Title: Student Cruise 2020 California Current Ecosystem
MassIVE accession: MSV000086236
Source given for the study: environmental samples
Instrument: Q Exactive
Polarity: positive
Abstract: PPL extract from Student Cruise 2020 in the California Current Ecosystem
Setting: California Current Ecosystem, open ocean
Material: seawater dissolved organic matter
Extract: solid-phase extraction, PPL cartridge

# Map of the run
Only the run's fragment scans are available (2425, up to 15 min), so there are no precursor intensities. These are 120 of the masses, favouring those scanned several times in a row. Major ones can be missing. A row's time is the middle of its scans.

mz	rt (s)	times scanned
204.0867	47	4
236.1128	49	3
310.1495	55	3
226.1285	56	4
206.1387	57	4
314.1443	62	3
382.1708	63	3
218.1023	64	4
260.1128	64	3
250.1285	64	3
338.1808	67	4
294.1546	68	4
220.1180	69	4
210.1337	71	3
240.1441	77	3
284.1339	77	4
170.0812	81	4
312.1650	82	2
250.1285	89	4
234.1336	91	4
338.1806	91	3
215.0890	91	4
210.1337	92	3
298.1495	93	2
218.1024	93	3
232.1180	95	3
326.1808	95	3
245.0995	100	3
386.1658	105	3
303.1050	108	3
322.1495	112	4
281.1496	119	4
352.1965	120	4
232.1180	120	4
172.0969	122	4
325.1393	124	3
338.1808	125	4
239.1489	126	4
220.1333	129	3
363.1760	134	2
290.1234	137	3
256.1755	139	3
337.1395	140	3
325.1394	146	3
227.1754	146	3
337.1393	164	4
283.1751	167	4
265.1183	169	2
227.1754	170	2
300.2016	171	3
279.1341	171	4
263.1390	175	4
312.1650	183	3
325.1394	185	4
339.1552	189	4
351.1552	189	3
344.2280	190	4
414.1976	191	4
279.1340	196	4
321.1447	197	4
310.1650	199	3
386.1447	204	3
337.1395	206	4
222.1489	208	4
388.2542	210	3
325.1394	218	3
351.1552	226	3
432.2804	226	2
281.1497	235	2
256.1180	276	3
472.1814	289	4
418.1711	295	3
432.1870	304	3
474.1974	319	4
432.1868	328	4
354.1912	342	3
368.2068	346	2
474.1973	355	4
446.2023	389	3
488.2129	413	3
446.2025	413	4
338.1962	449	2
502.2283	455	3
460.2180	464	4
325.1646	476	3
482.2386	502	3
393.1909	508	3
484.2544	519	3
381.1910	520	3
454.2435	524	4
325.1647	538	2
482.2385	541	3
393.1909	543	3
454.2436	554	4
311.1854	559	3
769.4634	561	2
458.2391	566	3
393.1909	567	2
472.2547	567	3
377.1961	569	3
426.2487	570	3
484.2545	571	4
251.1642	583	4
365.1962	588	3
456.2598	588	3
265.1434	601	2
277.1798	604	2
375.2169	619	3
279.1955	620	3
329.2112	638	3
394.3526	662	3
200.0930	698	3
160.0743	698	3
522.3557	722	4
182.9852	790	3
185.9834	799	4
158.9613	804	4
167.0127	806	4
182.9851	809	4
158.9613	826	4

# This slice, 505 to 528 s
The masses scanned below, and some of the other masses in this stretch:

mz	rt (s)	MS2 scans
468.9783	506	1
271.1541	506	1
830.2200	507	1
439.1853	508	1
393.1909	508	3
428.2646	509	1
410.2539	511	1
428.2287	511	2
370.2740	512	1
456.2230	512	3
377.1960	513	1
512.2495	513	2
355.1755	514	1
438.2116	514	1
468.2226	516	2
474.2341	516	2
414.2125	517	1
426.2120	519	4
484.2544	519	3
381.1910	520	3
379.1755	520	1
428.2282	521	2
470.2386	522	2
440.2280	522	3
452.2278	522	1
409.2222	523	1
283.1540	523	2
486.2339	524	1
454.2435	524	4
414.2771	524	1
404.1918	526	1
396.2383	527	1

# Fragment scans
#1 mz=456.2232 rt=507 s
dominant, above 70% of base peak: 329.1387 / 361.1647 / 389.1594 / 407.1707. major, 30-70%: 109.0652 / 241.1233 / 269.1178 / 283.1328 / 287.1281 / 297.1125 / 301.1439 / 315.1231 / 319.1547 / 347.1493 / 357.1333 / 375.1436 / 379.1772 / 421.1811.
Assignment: Likely formula C22H30O9 ([M+NH4]+, ion C22H34NO9+).
Assigned peaks: 109.0652 C7H9O+; 241.1233 C16H17O2+; 319.1547 C18H23O5+; 329.1387 C19H21O5+; 347.1493 C19H23O6+; 357.1333 C20H21O6+; 361.1647 C20H25O6+; 375.1436 C20H23O7+; 379.1772 C20H27O7+ (loss of C2H7NO2); 389.1594 C21H25O7+; 407.1707 C21H27O8+

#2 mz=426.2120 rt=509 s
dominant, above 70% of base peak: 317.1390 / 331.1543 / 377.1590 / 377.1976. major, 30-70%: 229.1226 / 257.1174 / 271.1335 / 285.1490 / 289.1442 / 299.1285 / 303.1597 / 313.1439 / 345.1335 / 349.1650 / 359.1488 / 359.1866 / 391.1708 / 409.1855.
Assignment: Composition C21H32NO8+; not identified further.
Assigned peaks: 229.1226 C15H17O2+; 285.1490 C18H21O3+; 289.1442 C17H21O4+; 299.1285 C18H19O4+; 303.1597 C18H23O4+; 313.1439 C19H21O4+; 317.1390 C18H21O5+; 331.1543 C19H23O5+; 345.1335 C19H21O6+; 349.1650 C19H25O6+ (loss of C2H7NO2); 359.1488 C20H23O6+; 377.1590 C20H25O7+; 409.1855 C21H29O8+ (loss of NH3)

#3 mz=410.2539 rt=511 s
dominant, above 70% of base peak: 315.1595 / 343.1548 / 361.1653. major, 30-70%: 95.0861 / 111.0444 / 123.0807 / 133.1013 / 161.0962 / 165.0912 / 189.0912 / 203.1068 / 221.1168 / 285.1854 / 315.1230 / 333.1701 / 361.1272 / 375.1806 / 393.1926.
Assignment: Composition C22H36NO6+; not identified further.
Assigned peaks: 95.0861 C7H11+; 111.0444 C6H7O2+; 123.0807 C8H11O+; 133.1013 C10H13+; 161.0962 C11H13O+; 165.0912 C10H13O2+; 189.0912 C12H13O2+; 203.1068 C13H15O2+; 221.1168 C13H17O3+; 285.1854 C19H25O2+; 315.1595 C19H23O4+; 333.1701 C19H25O5+

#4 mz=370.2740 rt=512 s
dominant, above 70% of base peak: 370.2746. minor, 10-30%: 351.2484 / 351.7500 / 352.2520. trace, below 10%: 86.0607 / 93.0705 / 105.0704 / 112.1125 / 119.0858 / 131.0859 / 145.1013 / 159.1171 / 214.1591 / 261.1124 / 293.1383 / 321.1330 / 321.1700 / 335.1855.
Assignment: Low-mass fragments fit 159.1171 C12H15+, 145.1013 C11H13+, 131.0859 C10H11+, 119.0858 C9H11+, 112.1125 C7H14N+, 105.0704 C8H9+, 93.0705 C7H9+, 86.0607 C4H8NO+.

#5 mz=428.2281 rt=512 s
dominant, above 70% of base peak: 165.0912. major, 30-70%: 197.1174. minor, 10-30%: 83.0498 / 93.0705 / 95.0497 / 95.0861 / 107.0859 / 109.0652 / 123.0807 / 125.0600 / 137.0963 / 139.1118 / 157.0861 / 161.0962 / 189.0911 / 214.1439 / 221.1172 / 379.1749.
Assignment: Likely formula C21H30O8 ([M+NH4]+, ion C21H34NO8+).
Assigned peaks: 83.0498 C5H7O+; 93.0705 C7H9+; 95.0497 C6H7O+; 95.0861 C7H11+; 107.0859 C8H11+; 109.0652 C7H9O+; 123.0807 C8H11O+; 125.0600 C7H9O2+; 137.0963 C9H13O+; 139.1118 C9H15O+; 157.0861 C8H13O3+; 161.0962 C11H13O+; 165.0912 C10H13O2+; 189.0911 C12H13O2+; 197.1174 C11H17O3+; 214.1439 C11H20NO3+; 221.1172 C13H17O3+; 379.1749 C20H27O7+

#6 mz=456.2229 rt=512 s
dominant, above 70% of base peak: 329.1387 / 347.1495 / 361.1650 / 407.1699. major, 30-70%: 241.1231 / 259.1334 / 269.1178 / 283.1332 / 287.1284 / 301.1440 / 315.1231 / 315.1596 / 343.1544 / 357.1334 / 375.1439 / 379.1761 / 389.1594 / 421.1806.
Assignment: Likely formula C22H30O9 ([M+NH4]+, ion C22H34NO9+).
Assigned peaks: 241.1231 C16H17O2+; 259.1334 C16H19O3+; 315.1596 C19H23O4+; 329.1387 C19H21O5+; 343.1544 C20H23O5+; 347.1495 C19H23O6+; 357.1334 C20H21O6+; 361.1650 C20H25O6+; 375.1439 C20H23O7+; 379.1761 C20H27O7+ (loss of C2H7NO2); 389.1594 C21H25O7+; 407.1699 C21H27O8+

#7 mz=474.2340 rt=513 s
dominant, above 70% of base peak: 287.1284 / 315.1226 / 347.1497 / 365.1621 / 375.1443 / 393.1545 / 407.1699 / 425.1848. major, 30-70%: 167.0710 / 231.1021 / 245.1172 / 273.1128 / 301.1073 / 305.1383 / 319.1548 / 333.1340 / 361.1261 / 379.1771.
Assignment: Best ion formula, uncertain: C22H36NO10+.
Assigned peaks: 167.0710 C9H11O3+; 231.1021 C14H15O3+; 245.1172 C15H17O3+; 347.1497 C19H23O6+; 375.1443 C20H23O7+; 379.1771 C20H27O7+; 393.1545 C20H25O8+; 407.1699 C21H27O8+

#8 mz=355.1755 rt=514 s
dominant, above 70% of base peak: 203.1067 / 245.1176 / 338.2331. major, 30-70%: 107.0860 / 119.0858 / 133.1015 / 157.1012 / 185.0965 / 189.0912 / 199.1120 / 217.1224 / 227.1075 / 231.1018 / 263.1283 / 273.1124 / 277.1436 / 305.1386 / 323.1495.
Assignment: Likely formula C18H26O7 ([M+H]+, ion C18H27O7+).
Assigned peaks: 107.0860 C8H11+; 119.0858 C9H11+; 133.1015 C10H13+; 157.1012 C12H13+; 185.0965 C13H13O+; 189.0912 C12H13O2+; 203.1067 C13H15O2+; 217.1224 C14H17O2+; 227.1075 C15H15O2+; 245.1176 C15H17O3+; 263.1283 C15H19O4+ (loss of C3H8O3); 273.1124 C16H17O4+; 277.1436 C16H21O4+ (loss of C2H6O3); 305.1386 C17H21O5+; 323.1495 C17H23O6+ (loss of CH4O)

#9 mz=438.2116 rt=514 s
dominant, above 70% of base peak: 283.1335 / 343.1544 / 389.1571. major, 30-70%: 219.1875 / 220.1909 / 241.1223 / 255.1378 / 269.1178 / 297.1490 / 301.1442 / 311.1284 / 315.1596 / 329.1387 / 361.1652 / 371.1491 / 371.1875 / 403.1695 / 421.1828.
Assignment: Composition C22H32NO8+; not identified further.
Assigned peaks: 220.1909 C11H26NO3+; 241.1223 C16H17O2+; 255.1378 C17H19O2+; 297.1490 C19H21O3+; 301.1442 C18H21O4+; 311.1284 C19H19O4+; 315.1596 C19H23O4+; 329.1387 C19H21O5+; 343.1544 C20H23O5+; 361.1652 C20H25O6+ (loss of C2H7NO2); 371.1491 C21H23O6+

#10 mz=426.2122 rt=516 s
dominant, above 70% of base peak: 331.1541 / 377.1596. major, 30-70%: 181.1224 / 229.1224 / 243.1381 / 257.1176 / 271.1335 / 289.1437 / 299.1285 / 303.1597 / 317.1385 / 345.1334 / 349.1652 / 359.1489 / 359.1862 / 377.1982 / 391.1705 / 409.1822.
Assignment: Likely formula C21H28O8 ([M+NH4]+, ion C21H32NO8+).
Assigned peaks: 181.1224 C11H17O2+; 229.1224 C15H17O2+; 243.1381 C16H19O2+; 289.1437 C17H21O4+; 299.1285 C18H19O4+; 303.1597 C18H23O4+; 317.1385 C18H21O5+; 331.1541 C19H23O5+; 345.1334 C19H21O6+; 349.1652 C19H25O6+ (loss of C2H7NO2); 359.1489 C20H23O6+; 377.1596 C20H25O7+

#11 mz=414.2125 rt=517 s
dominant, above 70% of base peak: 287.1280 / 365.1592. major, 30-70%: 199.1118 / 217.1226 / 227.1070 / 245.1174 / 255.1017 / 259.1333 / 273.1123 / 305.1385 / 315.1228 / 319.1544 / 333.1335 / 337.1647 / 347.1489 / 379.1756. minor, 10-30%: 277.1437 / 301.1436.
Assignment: Likely formula C20H28O8 ([M+NH4]+, ion C20H32NO8+).
Assigned peaks: 199.1118 C14H15O+; 217.1226 C14H17O2+; 227.1070 C15H15O2+; 277.1437 C16H21O4+; 287.1280 C17H19O4+; 301.1436 C18H21O4+; 305.1385 C17H21O5+; 315.1228 C18H19O5+; 319.1544 C18H23O5+; 333.1335 C18H21O6+; 337.1647 C18H25O6+ (loss of C2H7NO2); 347.1489 C19H23O6+; 365.1592 C19H25O7+; 379.1756 C20H27O7+ (loss of H2O + NH3)

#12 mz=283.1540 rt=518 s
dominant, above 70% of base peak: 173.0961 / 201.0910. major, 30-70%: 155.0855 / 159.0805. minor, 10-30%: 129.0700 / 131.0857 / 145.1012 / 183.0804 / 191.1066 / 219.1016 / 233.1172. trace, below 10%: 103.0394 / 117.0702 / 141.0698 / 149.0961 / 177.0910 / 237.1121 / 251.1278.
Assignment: Likely formula C15H22O5 ([M+H]+, ion C15H23O5+).
Assigned peaks: 103.0394 C4H7O3+; 117.0702 C9H9+; 129.0700 C10H9+; 131.0857 C10H11+; 141.0698 C11H9+; 145.1012 C11H13+; 149.0961 C10H13O+; 155.0855 C12H11+; 173.0961 C12H13O+; 177.0910 C11H13O2+; 183.0804 C13H11O+; 191.1066 C12H15O2+ (loss of C3H8O3); 201.0910 C13H13O2+; 219.1016 C13H15O3+; 233.1172 C14H17O3+; 237.1121 C13H17O4+ (loss of C2H6O); 251.1278 C14H19O4+ (loss of CH4O)

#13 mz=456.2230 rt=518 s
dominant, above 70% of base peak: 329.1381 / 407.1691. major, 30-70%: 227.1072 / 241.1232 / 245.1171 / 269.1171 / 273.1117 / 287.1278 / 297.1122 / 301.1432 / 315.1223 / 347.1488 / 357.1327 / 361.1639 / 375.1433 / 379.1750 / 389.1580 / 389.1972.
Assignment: Likely formula C22H30O9 ([M+NH4]+, ion C22H34NO9+).
Assigned peaks: 227.1072 C15H15O2+; 241.1232 C16H17O2+; 245.1171 C15H17O3+; 329.1381 C19H21O5+; 347.1488 C19H23O6+; 357.1327 C20H21O6+; 361.1639 C20H25O6+; 375.1433 C20H23O7+; 379.1750 C20H27O7+ (loss of C2H7NO2); 407.1691 C21H27O8+

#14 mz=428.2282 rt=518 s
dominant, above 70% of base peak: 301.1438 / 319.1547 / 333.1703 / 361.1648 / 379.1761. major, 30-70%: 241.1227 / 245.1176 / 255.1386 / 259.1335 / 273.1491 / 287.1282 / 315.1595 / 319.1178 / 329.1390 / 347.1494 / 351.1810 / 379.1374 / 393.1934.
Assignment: Likely formula C21H30O8 ([M+NH4]+, ion C21H34NO8+).
Assigned peaks: 301.1438 C18H21O4+; 315.1595 C19H23O4+; 319.1547 C18H23O5+; 329.1390 C19H21O5+; 333.1703 C19H25O5+; 347.1494 C19H23O6+; 351.1810 C19H27O6+ (loss of C2H7NO2); 361.1648 C20H25O6+; 379.1761 C20H27O7+

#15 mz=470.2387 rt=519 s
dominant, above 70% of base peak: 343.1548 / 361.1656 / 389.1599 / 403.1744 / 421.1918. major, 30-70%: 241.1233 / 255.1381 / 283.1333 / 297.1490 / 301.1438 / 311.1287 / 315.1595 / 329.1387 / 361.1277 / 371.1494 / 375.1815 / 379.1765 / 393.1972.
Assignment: Likely formula C23H32O9 ([M+NH4]+, ion C23H36NO9+).
Assigned peaks: 241.1233 C16H17O2+; 255.1381 C17H19O2+; 343.1548 C20H23O5+; 361.1656 C20H25O6+; 371.1494 C21H23O6+; 375.1815 C21H27O6+; 379.1765 C20H27O7+ (loss of C3H9NO2); 389.1599 C21H25O7+; 403.1744 C22H27O7+

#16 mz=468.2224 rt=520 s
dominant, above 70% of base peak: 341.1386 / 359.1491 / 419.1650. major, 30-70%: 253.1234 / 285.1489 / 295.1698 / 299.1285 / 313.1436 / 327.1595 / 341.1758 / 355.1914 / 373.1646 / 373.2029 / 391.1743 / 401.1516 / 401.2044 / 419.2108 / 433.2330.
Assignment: Composition C23H34NO9+; not identified further.
Assigned peaks: 253.1234 C17H17O2+; 285.1489 C18H21O3+; 295.1698 C20H23O2+; 327.1595 C20H23O4+; 341.1386 C20H21O5+; 341.1758 C21H25O4+; 355.1914 C22H27O4+; 359.1491 C20H23O6+; 373.1646 C21H25O6+; 373.2029 C22H29O5+ (loss of CH5NO4); 391.1743 C21H27O7+ (loss of C2H7NO2); 401.2044 C19H31NO8+•

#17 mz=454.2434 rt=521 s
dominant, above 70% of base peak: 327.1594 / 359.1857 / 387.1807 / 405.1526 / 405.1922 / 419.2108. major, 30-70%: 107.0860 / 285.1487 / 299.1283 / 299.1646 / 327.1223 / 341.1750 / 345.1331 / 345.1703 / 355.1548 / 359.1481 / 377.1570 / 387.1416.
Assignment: Likely formula C23H32O8 ([M+NH4]+, ion C23H36NO8+).
Assigned peaks: 107.0860 C8H11+; 327.1594 C20H23O4+; 341.1750 C21H25O4+; 345.1703 C20H25O5+; 355.1548 C21H23O5+; 359.1857 C21H27O5+; 387.1807 C22H27O6+; 405.1922 C22H29O7+

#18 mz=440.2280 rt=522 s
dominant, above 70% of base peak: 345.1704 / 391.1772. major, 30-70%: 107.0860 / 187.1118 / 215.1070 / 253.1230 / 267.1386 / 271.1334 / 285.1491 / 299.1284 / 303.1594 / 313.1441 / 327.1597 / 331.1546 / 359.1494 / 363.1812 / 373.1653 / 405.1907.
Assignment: Likely formula C22H30O8 ([M+NH4]+, ion C22H34NO8+).
Assigned peaks: 107.0860 C8H11+; 187.1118 C13H15O+; 215.1070 C14H15O2+; 303.1594 C18H23O4+; 313.1441 C19H21O4+; 327.1597 C20H23O4+; 331.1546 C19H23O5+; 345.1704 C20H25O5+; 359.1494 C20H23O6+; 363.1812 C20H27O6+ (loss of C2H7NO2); 373.1653 C21H25O6+; 391.1772 C21H27O7+; 405.1907 C22H29O7+ (loss of H2O + NH3)

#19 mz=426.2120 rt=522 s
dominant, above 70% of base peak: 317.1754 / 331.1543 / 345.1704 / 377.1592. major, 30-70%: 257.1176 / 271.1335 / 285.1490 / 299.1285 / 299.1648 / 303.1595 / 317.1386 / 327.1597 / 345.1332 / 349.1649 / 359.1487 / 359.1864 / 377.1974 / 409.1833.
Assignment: Likely formula C21H28O8 ([M+NH4]+, ion C21H32NO8+).
Assigned peaks: 285.1490 C18H21O3+; 299.1285 C18H19O4+; 299.1648 C19H23O3+; 303.1595 C18H23O4+; 317.1386 C18H21O5+; 317.1754 C19H25O4+; 327.1597 C20H23O4+; 331.1543 C19H23O5+; 345.1332 C19H21O6+; 345.1704 C20H25O5+; 349.1649 C19H25O6+ (loss of C2H7NO2); 359.1487 C20H23O6+; 377.1592 C20H25O7+

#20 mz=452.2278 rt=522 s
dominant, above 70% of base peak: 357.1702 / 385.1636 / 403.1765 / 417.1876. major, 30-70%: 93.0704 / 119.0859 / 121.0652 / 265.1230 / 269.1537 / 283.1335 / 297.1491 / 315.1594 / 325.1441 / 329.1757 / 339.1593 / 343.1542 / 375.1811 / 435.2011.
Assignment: Likely formula C23H30O8 ([M+NH4]+, ion C23H34NO8+). A better scan would help confirm this.
Assigned peaks: 93.0704 C7H9+; 119.0859 C9H11+; 121.0652 C8H9O+; 269.1537 C18H21O2+; 315.1594 C19H23O4+; 325.1441 C20H21O4+; 329.1757 C20H25O4+; 339.1593 C21H23O4+; 343.1542 C20H23O5+; 357.1702 C21H25O5+; 375.1811 C21H27O6+ (loss of C2H7NO2); 403.1765 C22H27O7+; 435.2011 C23H31O8+ (loss of NH3)

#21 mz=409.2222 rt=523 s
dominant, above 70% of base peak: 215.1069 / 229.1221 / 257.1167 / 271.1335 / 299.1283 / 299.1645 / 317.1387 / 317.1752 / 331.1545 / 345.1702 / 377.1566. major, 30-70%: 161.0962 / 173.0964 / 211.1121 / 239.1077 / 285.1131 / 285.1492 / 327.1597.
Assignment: Best ion formula, uncertain: C22H33O7+. This spectrum alone may not be enough to confirm it.
Assigned peaks: 161.0962 C11H13O+; 173.0964 C12H13O+; 211.1121 C15H15O+; 215.1069 C14H15O2+; 229.1221 C15H17O2+; 299.1645 C19H23O3+; 317.1752 C19H25O4+ (loss of C3H8O3); 327.1597 C20H23O4+; 331.1545 C19H23O5+; 345.1702 C20H25O5+

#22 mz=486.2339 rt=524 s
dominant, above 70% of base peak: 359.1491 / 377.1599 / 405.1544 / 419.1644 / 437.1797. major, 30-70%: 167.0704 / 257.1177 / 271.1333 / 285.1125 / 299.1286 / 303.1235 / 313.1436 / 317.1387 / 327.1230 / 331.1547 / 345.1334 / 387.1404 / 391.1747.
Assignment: Likely formula C23H32O10 ([M+NH4]+, ion C23H36NO10+).
Assigned peaks: 167.0704 C9H11O3+; 257.1177 C16H17O3+; 359.1491 C20H23O6+; 377.1599 C20H25O7+; 391.1747 C21H27O7+; 405.1544 C21H25O8+; 437.1797 C22H29O9+

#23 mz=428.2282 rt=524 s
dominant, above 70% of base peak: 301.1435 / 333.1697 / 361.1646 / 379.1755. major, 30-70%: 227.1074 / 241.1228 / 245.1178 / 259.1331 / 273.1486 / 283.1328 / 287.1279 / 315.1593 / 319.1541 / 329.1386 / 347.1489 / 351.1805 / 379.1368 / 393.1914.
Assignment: Likely formula C21H30O8 ([M+NH4]+, ion C21H34NO8+).
Assigned peaks: 227.1074 C15H15O2+; 283.1328 C18H19O3+; 301.1435 C18H21O4+; 315.1593 C19H23O4+; 319.1541 C18H23O5+; 329.1386 C19H21O5+; 333.1697 C19H25O5+; 347.1489 C19H23O6+; 351.1805 C19H27O6+ (loss of C2H7NO2); 361.1646 C20H25O6+; 379.1755 C20H27O7+; 393.1914 C21H29O7+ (loss of H2O + NH3)

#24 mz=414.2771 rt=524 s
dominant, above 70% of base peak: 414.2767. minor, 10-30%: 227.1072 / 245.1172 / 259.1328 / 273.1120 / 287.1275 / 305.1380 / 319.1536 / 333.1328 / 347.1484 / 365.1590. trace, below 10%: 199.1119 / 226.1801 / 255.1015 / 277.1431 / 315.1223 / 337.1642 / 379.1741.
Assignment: No annotation.

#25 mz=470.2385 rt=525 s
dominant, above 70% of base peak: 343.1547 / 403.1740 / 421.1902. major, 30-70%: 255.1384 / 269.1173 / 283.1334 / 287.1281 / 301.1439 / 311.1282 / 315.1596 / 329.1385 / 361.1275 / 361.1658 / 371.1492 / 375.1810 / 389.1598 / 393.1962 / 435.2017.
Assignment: Likely formula C23H32O9 ([M+NH4]+, ion C23H36NO9+).

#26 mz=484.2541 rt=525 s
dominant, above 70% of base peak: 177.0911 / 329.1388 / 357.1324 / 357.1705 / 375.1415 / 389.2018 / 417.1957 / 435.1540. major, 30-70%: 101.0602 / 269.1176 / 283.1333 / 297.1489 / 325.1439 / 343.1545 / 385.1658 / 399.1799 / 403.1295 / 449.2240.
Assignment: Composition C24H38NO9+; not identified further. A better scan would help confirm this. Much of the strong signal is not assigned to this ion.

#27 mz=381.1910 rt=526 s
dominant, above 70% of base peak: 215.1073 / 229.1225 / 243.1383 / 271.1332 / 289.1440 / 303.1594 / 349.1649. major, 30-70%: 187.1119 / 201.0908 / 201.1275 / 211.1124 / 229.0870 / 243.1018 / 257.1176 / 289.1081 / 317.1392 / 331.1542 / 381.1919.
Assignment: Likely formula C20H28O7 ([M+H]+, ion C20H29O7+).
Assigned peaks: 187.1119 C13H15O+; 201.0908 C13H13O2+; 201.1275 C14H17O+; 215.1073 C14H15O2+; 229.1225 C15H17O2+; 243.1383 C16H19O2+; 271.1332 C17H19O3+; 289.1440 C17H21O4+ (loss of C3H8O3); 303.1594 C18H23O4+ (loss of C2H6O3); 317.1392 C18H21O5+; 331.1542 C19H23O5+; 349.1649 C19H25O6+ (loss of CH4O); 381.1919 C20H29O7+ precursor

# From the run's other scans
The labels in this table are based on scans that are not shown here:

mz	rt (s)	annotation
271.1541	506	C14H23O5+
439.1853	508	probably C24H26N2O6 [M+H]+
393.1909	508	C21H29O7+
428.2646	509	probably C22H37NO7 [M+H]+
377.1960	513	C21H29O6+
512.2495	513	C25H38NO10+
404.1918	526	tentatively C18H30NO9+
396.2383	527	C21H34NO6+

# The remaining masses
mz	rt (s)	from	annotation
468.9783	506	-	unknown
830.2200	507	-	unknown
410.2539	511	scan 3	C22H36NO6+
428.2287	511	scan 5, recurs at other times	probably C21H30O8 [M+NH4]+ (perhaps background, or a peak's tail)
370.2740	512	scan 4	unknown
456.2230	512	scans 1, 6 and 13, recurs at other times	probably C22H30O9 [M+NH4]+ (perhaps background, or a peak's tail)
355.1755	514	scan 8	probably C18H26O7 [M+H]+
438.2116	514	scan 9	C22H32NO8+
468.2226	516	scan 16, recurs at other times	C23H34NO9+ (perhaps background, or a peak's tail)
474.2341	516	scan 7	tentatively C22H36NO10+
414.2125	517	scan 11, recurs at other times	probably C20H28O8 [M+NH4]+ (perhaps background, or a peak's tail)
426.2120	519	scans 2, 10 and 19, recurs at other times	probably C21H28O8 [M+NH4]+ (perhaps background, or a peak's tail)
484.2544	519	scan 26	probably C24H38NO9+ (the spectrum may be mixed)
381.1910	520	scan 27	probably C20H28O7 [M+H]+
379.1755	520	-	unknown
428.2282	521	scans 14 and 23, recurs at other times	probably C21H30O8 [M+NH4]+ (perhaps background, or a peak's tail)
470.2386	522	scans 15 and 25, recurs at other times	probably C23H32O9 [M+NH4]+ (perhaps background, or a peak's tail)
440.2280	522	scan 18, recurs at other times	probably C22H30O8 [M+NH4]+ (perhaps background, or a peak's tail)
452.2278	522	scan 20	probably C23H30O8 [M+NH4]+
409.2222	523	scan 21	tentatively C22H33O7+
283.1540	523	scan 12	probably C15H22O5 [M+H]+
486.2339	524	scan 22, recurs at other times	probably C23H32O10 [M+NH4]+ (perhaps background, or a peak's tail)
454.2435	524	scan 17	probably C23H32O8 [M+NH4]+
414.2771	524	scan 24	unknown